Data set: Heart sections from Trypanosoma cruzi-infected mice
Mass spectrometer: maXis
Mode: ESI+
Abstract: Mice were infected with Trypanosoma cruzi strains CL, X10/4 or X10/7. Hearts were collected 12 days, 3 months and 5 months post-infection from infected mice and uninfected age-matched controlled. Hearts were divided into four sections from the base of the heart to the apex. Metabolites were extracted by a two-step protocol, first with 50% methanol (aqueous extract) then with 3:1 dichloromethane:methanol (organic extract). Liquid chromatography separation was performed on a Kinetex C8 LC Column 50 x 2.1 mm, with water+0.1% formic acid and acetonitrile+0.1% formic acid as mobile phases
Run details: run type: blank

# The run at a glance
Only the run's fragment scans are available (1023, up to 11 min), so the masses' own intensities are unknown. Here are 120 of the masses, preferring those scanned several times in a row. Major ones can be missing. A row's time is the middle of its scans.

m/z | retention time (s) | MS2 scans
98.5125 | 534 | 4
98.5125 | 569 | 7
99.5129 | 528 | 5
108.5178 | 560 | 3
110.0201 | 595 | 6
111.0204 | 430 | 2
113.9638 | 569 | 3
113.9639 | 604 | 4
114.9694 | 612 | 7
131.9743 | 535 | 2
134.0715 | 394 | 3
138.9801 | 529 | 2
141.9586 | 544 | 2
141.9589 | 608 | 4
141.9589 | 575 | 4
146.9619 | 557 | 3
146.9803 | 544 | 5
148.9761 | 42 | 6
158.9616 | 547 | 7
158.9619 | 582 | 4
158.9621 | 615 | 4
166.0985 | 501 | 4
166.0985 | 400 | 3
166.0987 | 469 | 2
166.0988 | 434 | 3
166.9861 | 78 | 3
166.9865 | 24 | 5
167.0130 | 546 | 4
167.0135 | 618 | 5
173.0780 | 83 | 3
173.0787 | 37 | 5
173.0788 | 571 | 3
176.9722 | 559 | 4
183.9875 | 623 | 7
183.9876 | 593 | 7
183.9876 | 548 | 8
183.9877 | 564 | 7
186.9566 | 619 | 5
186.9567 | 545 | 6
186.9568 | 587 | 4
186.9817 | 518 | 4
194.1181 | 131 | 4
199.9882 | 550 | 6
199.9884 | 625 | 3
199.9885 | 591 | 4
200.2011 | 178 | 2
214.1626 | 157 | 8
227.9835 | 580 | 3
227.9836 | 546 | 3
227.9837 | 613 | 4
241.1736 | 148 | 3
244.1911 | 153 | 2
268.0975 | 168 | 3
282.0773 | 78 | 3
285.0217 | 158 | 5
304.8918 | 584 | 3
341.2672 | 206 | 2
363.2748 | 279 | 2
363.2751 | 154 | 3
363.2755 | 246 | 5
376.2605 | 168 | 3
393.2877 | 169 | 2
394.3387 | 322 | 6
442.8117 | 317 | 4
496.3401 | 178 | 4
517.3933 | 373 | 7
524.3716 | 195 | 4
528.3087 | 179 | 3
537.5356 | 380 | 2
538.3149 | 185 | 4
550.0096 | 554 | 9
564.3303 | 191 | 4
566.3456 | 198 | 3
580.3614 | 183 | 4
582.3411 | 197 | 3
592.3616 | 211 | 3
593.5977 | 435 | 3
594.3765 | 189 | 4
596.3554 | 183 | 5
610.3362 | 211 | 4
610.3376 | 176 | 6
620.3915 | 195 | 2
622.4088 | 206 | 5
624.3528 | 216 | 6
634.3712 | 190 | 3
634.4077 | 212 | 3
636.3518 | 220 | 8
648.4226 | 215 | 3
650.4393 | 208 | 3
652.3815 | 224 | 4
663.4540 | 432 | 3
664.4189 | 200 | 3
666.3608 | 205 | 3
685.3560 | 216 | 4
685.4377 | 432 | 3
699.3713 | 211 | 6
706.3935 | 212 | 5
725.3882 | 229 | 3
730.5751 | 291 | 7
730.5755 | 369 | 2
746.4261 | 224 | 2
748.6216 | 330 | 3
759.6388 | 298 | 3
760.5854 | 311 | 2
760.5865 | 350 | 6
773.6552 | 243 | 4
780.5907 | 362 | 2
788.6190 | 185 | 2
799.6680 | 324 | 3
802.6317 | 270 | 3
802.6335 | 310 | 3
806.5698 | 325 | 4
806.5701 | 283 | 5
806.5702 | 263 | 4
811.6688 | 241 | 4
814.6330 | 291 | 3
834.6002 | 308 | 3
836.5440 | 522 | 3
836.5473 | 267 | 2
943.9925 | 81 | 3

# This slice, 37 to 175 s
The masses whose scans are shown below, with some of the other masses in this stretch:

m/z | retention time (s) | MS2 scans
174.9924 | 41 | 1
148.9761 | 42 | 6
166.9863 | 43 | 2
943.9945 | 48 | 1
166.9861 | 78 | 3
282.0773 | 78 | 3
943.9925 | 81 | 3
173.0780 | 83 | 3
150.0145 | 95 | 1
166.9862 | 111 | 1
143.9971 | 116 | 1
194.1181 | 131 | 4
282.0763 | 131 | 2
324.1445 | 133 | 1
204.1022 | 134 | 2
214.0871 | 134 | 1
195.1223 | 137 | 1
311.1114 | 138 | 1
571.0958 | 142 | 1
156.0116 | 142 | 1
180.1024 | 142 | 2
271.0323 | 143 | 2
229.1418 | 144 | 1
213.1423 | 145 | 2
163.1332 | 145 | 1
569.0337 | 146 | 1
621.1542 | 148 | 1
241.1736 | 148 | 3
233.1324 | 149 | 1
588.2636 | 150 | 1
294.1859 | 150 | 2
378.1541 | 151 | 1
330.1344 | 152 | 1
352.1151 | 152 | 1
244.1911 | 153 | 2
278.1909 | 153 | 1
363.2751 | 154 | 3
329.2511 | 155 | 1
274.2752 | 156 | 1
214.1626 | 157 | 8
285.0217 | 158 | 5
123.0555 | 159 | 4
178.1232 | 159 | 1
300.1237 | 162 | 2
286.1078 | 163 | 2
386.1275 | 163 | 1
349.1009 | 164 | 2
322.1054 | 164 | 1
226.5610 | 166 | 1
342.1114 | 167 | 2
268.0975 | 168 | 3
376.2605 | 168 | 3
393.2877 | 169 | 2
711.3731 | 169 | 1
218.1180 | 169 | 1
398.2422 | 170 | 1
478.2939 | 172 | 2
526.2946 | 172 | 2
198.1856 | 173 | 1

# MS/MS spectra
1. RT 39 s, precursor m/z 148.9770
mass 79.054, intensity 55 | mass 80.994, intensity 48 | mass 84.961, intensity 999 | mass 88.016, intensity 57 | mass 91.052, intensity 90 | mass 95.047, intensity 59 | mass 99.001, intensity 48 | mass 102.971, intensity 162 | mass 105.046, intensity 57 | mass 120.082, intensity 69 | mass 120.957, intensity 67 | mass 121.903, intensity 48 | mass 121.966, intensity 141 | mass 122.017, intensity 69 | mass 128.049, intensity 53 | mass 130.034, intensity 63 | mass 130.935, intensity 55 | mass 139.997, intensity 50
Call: Reads as inorganic or metal-containing ion. A better scan would help confirm this.

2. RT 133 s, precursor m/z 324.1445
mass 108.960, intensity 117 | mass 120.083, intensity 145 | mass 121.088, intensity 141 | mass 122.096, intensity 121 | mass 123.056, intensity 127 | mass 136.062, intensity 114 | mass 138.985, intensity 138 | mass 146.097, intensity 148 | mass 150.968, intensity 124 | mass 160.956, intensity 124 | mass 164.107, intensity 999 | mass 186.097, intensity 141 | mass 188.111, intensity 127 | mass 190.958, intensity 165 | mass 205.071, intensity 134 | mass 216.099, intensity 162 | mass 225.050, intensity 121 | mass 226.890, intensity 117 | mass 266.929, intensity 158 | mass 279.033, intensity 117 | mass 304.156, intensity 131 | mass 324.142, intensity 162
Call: Ion formula probably C16H22NO6+. A better scan would help confirm this.

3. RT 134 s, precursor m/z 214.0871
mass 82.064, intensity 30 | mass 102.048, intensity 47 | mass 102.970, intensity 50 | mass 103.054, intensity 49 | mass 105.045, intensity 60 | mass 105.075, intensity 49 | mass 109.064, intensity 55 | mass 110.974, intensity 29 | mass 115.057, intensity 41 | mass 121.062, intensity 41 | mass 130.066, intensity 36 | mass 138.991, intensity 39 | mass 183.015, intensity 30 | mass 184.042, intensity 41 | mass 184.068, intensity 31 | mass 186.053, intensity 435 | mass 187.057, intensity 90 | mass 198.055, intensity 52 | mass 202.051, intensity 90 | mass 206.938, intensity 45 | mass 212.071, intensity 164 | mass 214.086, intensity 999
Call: Ion formula probably C13H12NO2+.
Peak assignments: 82.064 C5H8N+; 103.054 C8H7+; 109.064 C7H9O+; 130.066 C9H8N+; 186.053 C11H8NO2+; 198.055 C12H8NO2+; 214.086 precursor

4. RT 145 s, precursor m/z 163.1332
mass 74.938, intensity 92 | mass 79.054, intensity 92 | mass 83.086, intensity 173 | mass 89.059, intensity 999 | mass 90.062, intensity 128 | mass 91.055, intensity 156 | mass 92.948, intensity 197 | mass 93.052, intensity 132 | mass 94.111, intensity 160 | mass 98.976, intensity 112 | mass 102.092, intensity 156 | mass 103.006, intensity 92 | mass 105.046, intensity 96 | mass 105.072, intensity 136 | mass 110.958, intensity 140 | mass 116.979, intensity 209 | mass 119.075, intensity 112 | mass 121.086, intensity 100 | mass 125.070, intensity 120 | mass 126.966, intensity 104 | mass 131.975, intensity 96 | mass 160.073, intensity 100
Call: Ion C8H19O3+, likely [M+H]+ of C8H18O3; structure open. Some main peaks are unassigned, so the spectrum may be mixed.

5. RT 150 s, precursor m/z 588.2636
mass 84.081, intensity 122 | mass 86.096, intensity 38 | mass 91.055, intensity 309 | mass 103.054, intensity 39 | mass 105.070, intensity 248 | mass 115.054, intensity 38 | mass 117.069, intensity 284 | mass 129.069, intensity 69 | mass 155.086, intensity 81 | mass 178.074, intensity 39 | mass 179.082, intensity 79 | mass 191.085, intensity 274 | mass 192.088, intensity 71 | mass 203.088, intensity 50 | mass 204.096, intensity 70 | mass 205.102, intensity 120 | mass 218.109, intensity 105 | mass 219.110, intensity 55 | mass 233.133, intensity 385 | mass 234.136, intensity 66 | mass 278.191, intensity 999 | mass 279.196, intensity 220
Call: Fragments with one fitting formula: 155.086 C12H11+, 91.055 C7H7+, 84.081 C5H10N+. Commonly read as 91.055 (benzyl or tropylium), though other structures fit.

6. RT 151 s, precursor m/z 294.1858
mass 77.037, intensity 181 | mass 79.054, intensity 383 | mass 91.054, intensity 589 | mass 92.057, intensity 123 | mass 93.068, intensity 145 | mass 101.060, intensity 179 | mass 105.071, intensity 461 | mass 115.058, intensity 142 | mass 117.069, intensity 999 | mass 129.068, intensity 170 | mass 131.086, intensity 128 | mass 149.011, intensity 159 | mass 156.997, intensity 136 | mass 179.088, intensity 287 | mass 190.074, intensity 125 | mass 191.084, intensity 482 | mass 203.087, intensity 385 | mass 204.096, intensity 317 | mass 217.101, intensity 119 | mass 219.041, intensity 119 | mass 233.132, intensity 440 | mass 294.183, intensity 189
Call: Ion formula probably C20H24NO+. Class: Dibenzocycloheptenes.
Peak assignments: 79.054 C6H7+; 91.054 C7H7+; 105.071 C8H9+; 117.069 C9H9+; 131.086 C10H11+; 191.084 C15H11+; 217.101 C17H13+; 233.132 C18H17+; 294.183 precursor

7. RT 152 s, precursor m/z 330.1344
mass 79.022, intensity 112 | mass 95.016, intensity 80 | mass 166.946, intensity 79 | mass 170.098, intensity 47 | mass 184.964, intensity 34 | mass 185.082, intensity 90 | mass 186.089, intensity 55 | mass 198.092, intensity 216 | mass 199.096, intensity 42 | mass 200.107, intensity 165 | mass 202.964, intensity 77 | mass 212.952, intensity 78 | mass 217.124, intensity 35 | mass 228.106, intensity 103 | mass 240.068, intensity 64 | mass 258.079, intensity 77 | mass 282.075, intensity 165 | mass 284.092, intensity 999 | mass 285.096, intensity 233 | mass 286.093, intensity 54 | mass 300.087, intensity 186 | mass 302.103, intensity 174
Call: Ion C18H20NO5+, likely [M+H]+ of C18H19NO5; structure open.
Peak assignments: 185.082 C9H13O4+; 198.092 C13H12NO+; 200.107 C13H14NO+; 240.068 C14H10NO3+; 258.079 C14H12NO4+; 282.075 C16H12NO4+; 284.092 C16H14NO4+; 300.087 C16H14NO5+; 302.103 C16H16NO5+

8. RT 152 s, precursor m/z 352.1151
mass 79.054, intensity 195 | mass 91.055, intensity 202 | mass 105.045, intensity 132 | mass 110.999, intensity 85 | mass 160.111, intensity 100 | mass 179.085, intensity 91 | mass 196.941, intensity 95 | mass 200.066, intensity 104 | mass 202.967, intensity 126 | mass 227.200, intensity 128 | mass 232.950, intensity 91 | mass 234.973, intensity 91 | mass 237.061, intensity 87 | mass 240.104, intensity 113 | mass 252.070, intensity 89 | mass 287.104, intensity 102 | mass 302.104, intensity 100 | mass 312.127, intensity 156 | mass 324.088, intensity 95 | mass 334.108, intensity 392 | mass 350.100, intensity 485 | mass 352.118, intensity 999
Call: Appears at about the same time as scan 7, and the two masses fit one molecule, C18H19NO5, as [M+H]+ there and [M+Na]+ here. The ion is then C18H19NNaO5+.

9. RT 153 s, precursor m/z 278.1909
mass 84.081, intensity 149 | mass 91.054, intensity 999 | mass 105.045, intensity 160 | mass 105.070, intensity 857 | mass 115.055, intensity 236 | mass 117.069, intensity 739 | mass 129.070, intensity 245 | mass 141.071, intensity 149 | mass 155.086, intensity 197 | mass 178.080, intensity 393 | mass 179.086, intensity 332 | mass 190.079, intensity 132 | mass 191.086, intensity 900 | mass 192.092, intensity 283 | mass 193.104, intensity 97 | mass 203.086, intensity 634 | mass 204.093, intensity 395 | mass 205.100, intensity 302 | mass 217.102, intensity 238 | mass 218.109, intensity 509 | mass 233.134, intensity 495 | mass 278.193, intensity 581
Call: Ion formula C20H24N+; adduct and structure open. Class: Dibenzocycloheptenes.
Peak assignments: 84.081 C5H10N+; 91.054 C7H7+; 105.070 C8H9+; 115.055 C9H7+; 117.069 C9H9+; 129.070 C10H9+; 141.071 C11H9+; 155.086 C12H11+; 179.086 C14H11+; 191.086 C15H11+; 205.100 C16H13+; 233.134 C18H17+; 278.193 precursor

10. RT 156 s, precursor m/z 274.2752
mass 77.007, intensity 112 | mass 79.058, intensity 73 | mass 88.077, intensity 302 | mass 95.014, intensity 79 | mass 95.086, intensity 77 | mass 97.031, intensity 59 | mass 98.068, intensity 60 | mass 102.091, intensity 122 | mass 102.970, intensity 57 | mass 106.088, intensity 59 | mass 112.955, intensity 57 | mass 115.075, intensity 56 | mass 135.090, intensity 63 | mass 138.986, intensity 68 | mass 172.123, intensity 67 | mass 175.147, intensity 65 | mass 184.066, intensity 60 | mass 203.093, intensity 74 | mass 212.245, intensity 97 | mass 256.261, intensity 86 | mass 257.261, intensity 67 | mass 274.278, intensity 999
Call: Fragments with one fitting formula: 106.088 C4H12NO2+, 88.077 C4H10NO+.

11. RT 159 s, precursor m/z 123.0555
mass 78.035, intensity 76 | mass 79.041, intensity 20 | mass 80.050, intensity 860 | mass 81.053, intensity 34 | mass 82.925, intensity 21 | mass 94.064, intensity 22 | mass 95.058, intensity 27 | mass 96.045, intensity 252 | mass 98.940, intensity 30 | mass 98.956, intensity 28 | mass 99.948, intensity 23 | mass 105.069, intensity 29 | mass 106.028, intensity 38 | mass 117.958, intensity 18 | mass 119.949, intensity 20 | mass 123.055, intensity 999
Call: [M+H]+ of C6H6N2O, probably Nicotinamide, NC(=O)c1cccnc1. Class: Pyridines and derivatives.
Structure candidates for C6H6N2O [M+H]+, most likely first: Nicotinamide, NC(=O)c1cccnc1 (0.88); something else (0.12)
Peak assignments: 78.035 C5H4N+; 80.050 C5H6N+; 96.045 C5H6NO+; 106.028 C6H4NO+; 123.055 precursor

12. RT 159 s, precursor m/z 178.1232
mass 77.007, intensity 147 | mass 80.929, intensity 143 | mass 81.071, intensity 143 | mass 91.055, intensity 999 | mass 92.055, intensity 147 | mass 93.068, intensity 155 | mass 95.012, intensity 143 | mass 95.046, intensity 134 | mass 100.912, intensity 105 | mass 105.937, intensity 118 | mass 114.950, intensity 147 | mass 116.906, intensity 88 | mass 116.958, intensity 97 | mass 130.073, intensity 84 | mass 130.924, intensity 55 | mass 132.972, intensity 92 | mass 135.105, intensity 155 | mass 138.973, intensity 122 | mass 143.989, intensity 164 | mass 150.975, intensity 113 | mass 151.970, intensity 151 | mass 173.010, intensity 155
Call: Ion formula probably C11H16NO+. Some main peaks are unassigned, so the spectrum may be mixed.

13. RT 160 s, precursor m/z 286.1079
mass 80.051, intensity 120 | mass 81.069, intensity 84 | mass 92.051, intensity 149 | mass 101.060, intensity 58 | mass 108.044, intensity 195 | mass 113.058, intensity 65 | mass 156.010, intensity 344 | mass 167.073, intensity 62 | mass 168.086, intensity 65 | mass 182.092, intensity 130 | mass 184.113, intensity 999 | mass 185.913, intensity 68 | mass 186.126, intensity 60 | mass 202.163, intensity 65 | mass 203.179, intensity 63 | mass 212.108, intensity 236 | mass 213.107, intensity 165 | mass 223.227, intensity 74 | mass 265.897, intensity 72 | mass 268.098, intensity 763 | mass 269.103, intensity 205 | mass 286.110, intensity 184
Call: Ion C16H16NO4+, likely [M+H]+ of C16H15NO4; structure open.
Structure candidates for C16H15NO4 [M+H]+, most likely first: Coumarin 343, O=C(O)c1cc2cc3c4c(c2oc1=O)CCCN4CCC3 (0.47); something else (0.53)
Peak assignments: 81.069 C6H9+; 92.051 C6H6N+; 101.060 C5H9O2+; 108.044 C6H6NO+; 113.058 C6H9O2+; 184.113 C13H14N+; 212.108 C14H14NO+; 268.098 C16H14NO3+; 286.110 precursor

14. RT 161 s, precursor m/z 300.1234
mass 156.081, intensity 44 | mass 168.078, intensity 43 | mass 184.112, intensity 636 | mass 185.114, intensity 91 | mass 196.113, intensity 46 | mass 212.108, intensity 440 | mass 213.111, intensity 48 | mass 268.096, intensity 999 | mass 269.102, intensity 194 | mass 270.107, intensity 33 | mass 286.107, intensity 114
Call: Ion C17H18NO4+, likely [M+H]+ of C17H17NO4; structure open. Class: Coumarins and derivatives.
Structure candidates for C17H17NO4 [M+H]+, most likely first: COC(=O)c1cc2cc3c4c(c2oc1=O)CCCN4CCC3 (in silico) (0.20); something else (0.80)
Peak assignments: 156.081 C11H10N+; 184.112 C13H14N+; 196.113 C14H14N+; 212.108 C14H14NO+; 268.096 C16H14NO3+; 286.107 C16H16NO4+

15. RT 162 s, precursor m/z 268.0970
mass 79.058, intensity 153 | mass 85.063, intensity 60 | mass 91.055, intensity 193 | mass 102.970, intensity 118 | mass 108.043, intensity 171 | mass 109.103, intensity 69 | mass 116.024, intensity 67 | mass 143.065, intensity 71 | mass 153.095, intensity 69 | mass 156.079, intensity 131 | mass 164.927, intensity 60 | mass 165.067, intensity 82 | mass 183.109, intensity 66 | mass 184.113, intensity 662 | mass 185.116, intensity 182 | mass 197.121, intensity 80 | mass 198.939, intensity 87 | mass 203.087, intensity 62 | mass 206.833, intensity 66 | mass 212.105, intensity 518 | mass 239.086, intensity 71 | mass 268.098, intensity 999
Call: Ion formula probably C16H14NO3+.
Structure candidates for C16H15NO4 [M+H-H2O]+, most likely first: Coumarin 343, O=C(O)c1cc2cc3c4c(c2oc1=O)CCCN4CCC3 (0.25); something else (0.75)
Peak assignments: 91.055 C7H7+; 108.043 C6H6NO+; 156.079 C11H10N+; 184.113 C13H14N+; 212.105 C14H14NO+; 268.098 precursor

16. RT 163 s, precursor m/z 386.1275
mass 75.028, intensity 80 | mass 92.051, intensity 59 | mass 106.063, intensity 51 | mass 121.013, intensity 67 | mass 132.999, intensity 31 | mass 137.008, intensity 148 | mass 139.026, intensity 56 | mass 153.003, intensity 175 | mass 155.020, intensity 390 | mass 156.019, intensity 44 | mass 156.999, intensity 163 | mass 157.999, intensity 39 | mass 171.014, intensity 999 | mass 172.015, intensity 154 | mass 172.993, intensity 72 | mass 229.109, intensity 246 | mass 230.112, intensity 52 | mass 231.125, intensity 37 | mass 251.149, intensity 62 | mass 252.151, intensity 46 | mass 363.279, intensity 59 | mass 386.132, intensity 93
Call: Ion C18H20N5O3S+, likely [M+H]+ of C18H19N5O3S; structure open. A better scan would help confirm this.
Peak assignments: 75.028 C3H7S+; 92.051 C6H6N+; 121.013 C4HN4O+; 137.008 C4HN4O2+; 139.026 C4H3N4O2+; 155.020 C4H3N4O3+; 229.109 C12H13N4O+; 252.151 C16H18N3+; 386.132 precursor

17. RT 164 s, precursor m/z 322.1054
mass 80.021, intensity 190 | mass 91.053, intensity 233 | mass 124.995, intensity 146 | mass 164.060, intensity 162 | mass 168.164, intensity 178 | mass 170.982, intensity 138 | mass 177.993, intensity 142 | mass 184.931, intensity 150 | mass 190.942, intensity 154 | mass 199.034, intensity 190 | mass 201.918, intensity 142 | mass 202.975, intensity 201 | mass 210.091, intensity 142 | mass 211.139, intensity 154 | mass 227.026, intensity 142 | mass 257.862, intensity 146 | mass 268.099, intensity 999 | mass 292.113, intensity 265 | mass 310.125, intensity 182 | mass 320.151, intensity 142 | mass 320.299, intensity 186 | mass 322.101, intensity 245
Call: Comes out with scan 14, and the two masses fit one molecule, C17H17NO4, as [M+H]+ there and [M+Na]+ here. So this ion is probably C17H17NNaO4+.

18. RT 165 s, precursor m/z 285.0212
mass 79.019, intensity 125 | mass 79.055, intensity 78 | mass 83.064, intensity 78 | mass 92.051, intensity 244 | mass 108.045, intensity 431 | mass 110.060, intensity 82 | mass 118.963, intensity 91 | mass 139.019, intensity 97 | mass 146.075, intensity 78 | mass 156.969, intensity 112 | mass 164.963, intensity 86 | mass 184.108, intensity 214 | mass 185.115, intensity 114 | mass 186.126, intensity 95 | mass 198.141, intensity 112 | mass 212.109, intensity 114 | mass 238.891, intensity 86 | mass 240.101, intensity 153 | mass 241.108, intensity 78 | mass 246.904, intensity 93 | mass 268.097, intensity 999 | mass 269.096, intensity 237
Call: Ion formula probably C10H10ClN4O2S+. A better scan would help confirm this. Some main peaks are unassigned, so the spectrum may be mixed.

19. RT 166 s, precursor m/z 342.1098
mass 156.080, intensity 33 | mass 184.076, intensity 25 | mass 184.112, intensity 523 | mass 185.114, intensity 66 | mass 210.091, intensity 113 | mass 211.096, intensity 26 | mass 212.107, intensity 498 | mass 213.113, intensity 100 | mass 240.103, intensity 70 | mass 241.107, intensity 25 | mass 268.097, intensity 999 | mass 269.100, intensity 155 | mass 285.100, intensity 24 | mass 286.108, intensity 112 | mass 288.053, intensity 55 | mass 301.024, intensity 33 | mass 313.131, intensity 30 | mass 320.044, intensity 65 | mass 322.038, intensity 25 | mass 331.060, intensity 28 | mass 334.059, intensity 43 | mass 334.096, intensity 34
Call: Reads as calcium adduct ion (CaC13H22N2O6+).

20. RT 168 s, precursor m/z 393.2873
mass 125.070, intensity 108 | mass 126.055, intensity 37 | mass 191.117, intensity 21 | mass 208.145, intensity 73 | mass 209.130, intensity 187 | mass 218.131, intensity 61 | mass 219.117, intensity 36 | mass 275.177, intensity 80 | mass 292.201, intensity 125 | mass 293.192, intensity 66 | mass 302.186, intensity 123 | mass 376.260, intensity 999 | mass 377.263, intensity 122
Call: Tentatively CC(C)(C)C(=O)Nc1cc(NC(=O)C(C)(C)C)cc(NC(=O)C(C)(C)C)c1 (C21H33N3O3, [M+NH4]+). Class: Benzene and substituted derivatives.
Structure candidates for C21H33N3O3 [M+NH4]+, most likely first: CC(C)(C)C(=O)Nc1cc(NC(=O)C(C)(C)C)cc(NC(=O)C(C)(C)C)c1 (0.65); N-[3,5-bis(2-methylbutanoylamino)phenyl]-2-methylbutanamide, CCC(C)C(=O)Nc1cc(NC(=O)C(C)CC)cc(NC(=O)C(C)CC)c1 (0.05); something else (0.30)
Peak assignments: 125.070 C6H9N2O+; 208.145 C11H18N3O+; 209.130 C11H17N2O2+; 275.177 C16H23N2O2+; 292.201 C16H26N3O2+; 376.260 C21H34N3O3+

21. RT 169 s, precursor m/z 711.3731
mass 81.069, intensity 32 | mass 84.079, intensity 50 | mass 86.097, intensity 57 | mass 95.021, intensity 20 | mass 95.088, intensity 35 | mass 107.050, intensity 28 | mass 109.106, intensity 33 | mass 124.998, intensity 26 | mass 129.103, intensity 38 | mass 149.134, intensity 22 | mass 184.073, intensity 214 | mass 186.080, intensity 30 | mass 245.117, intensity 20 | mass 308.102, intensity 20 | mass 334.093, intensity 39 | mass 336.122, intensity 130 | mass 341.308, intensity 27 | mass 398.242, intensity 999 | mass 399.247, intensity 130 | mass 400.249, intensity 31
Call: Fragments with one fitting formula: 86.097 C5H12N+, 84.079 C5H10N+.

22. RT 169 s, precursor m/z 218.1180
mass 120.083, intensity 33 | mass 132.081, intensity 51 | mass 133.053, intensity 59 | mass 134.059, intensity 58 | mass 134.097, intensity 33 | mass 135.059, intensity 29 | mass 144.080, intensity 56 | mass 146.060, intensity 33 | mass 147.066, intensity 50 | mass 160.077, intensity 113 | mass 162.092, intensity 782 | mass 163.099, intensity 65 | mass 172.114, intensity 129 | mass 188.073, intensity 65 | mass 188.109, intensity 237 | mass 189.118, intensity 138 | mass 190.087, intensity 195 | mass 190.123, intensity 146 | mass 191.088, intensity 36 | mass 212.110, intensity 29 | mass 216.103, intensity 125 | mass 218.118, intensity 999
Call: Ion C13H16NO2+, likely [M+H]+ of C13H15NO2; structure open.
Structure candidates for C13H15NO2 [M+H]+, most likely first: O=Cc1cc2c3c(c1O)CCCN3CCC2 (0.49); O=CC1CCN2CCCc3c(O)ccc1c32 (0.05); O=CC1(O)CCN2CCCc3cccc1c32 (0.03); something else (0.43)
Peak assignments: 132.081 C9H10N+; 134.059 C8H8NO+; 134.097 C9H12N+; 144.080 C10H10N+; 146.060 C9H8NO+; 160.077 C10H10NO+; 162.092 C10H12NO+; 172.114 C12H14N+; 190.087 C11H12NO2+; 190.123 C12H16NO+; 218.118 precursor

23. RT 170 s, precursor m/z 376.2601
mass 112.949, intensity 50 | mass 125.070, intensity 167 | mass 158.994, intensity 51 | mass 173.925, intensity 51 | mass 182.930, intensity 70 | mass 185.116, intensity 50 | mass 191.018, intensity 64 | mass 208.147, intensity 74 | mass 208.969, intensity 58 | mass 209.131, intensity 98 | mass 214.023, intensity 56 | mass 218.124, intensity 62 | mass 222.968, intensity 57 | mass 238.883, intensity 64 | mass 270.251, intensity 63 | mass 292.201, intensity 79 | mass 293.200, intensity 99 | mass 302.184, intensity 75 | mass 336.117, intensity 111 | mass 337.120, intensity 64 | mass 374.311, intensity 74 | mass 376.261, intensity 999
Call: Comes out with scan 20, and the two masses fit one molecule, C21H33N3O3, as [M+NH4]+ there and [M+H]+ here. That would make the ion C21H34N3O3+.

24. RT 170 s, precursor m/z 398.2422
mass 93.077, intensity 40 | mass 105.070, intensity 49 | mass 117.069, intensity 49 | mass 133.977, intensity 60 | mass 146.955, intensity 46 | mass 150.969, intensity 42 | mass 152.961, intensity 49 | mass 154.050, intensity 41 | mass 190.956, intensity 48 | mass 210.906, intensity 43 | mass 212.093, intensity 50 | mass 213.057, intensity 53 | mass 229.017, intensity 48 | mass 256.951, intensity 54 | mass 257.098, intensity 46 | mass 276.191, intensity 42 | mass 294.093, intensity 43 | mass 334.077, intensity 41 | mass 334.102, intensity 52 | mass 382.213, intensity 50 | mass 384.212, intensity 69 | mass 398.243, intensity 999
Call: Appears at about the same time as scan 20, and the two masses fit one molecule, C21H33N3O3, as [M+NH4]+ there and [M+Na]+ here. So this ion is probably C21H33N3NaO3+.

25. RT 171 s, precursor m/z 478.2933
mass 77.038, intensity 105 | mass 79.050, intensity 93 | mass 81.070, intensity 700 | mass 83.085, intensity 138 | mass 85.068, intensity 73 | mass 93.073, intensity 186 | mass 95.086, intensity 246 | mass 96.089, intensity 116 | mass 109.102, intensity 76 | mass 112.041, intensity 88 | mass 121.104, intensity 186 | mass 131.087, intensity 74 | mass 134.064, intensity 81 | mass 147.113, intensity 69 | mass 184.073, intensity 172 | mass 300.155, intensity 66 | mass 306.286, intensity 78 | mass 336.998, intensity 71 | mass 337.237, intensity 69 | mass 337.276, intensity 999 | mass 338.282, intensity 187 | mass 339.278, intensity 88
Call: Ion formula probably C23H45NO7P+. Class: Glycerophospholipids.
Peak assignments: 77.038 C6H5+; 81.070 C6H9+; 83.085 C6H11+; 95.086 C7H11+; 109.102 C8H13+; 112.041 C5H6NO2+; 131.087 C10H11+; 184.073 C5H15NO4P+; 300.155 C11H27NO6P+; 337.237 C20H33O4+; 337.276 C21H37O3+

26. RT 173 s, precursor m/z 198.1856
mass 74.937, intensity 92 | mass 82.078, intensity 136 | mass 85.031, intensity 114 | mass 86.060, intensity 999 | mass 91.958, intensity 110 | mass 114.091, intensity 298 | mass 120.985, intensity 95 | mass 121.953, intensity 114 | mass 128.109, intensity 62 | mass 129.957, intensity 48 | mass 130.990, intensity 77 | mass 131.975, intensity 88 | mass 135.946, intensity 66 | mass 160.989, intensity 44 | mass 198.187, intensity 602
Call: Ion C12H24NO+, likely [M+H]+ of C12H23NO; structure open.
Structure candidates for C12H23NO [M+H]+, most likely first: N-Octyl-2-pyrrolidone, CCCCCCCCN1CCCC1=O (0.13); something else (0.87)
Peak assignments: 86.060 C4H8NO+; 114.091 C6H12NO+; 128.109 C7H14NO+; 198.187 precursor

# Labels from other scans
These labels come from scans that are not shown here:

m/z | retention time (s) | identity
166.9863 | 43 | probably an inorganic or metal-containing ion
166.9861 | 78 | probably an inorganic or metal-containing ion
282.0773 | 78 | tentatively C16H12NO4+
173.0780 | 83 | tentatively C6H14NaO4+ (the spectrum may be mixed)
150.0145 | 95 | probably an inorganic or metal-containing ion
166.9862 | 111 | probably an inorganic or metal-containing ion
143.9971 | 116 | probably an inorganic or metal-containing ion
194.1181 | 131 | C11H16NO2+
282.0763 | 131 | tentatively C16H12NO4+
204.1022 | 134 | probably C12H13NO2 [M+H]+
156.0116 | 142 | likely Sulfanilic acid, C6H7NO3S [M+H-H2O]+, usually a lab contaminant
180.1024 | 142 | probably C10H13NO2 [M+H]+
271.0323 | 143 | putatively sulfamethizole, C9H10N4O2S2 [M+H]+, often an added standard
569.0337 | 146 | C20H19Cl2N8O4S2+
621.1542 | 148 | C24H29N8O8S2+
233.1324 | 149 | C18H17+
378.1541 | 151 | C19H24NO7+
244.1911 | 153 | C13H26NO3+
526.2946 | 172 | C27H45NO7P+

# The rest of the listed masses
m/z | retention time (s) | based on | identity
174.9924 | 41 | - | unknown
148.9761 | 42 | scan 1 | probably an inorganic or metal-containing ion
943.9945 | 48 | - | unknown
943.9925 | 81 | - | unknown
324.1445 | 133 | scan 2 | tentatively C16H22NO6+
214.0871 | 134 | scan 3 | tentatively C13H12NO2+
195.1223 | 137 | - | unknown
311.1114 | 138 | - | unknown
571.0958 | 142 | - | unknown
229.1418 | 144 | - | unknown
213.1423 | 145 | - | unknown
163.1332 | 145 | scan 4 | probably C8H18O3 [M+H]+ (the spectrum may be mixed)
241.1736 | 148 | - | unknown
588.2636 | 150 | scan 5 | unknown
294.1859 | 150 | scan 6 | tentatively C20H24NO+
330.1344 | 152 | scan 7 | probably C18H19NO5 [M+H]+
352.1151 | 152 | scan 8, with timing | probably [M+Na]+ of the molecule that gives 330.1344 (C18H19NO5)
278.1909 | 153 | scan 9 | C20H24N+
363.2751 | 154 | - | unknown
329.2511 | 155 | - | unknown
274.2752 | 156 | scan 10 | unknown
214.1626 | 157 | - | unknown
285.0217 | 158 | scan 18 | tentatively C10H10ClN4O2S+ (the spectrum may be mixed)
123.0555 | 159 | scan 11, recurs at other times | likely Nicotinamide, C6H6N2O [M+H]+ (perhaps background, or a peak's tail)
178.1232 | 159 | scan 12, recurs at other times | tentatively C11H16NO+ (the spectrum may be mixed) (perhaps background, or a peak's tail)
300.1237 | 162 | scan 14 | probably C17H17NO4 [M+H]+
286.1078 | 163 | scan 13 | probably C16H15NO4 [M+H]+
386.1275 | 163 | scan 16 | probably C18H19N5O3S [M+H]+
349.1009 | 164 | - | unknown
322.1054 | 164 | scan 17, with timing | probably [M+Na]+ of the molecule that gives 300.1237 (C17H17NO4)
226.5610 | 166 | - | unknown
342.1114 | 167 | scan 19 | probably a calcium adduct ion
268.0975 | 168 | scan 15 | tentatively C16H14NO3+
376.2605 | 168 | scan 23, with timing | probably [M+H]+ of the molecule that gives 393.2877 (C21H33N3O3), usually a lab contaminant
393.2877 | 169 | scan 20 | tentatively CC(C)(C)C(=O)Nc1cc(NC(=O)C(C)(C)C)cc(NC(=O)C(C)(C)C)c1, C21H33N3O3 [M+NH4]+, usually a lab contaminant
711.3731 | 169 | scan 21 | unknown
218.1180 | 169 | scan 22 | probably C13H15NO2 [M+H]+
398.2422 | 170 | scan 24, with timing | probably [M+Na]+ of the molecule that gives 393.2877 (C21H33N3O3), usually a lab contaminant
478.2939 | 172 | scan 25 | tentatively C23H45NO7P+
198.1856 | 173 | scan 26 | probably C12H23NO [M+H]+

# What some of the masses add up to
- At 152 s, 2 masses probably come from one molecule, C18H19NO5: 330.1344 [M+H]+ and 352.1151 [M+Na]+.
- At 162 s, 2 masses probably come from one molecule, C17H17NO4: 300.1237 [M+H]+ and 322.1054 [M+Na]+.
- At 169 s, 3 masses probably come from one molecule, tentatively CC(C)(C)C(=O)Nc1cc(NC(=O)C(C)(C)C)cc(NC(=O)C(C)(C)C)c1 (C21H33N3O3), usually a lab contaminant: 393.2877 [M+NH4]+, 376.2605 [M+H]+ and 398.2422 [M+Na]+.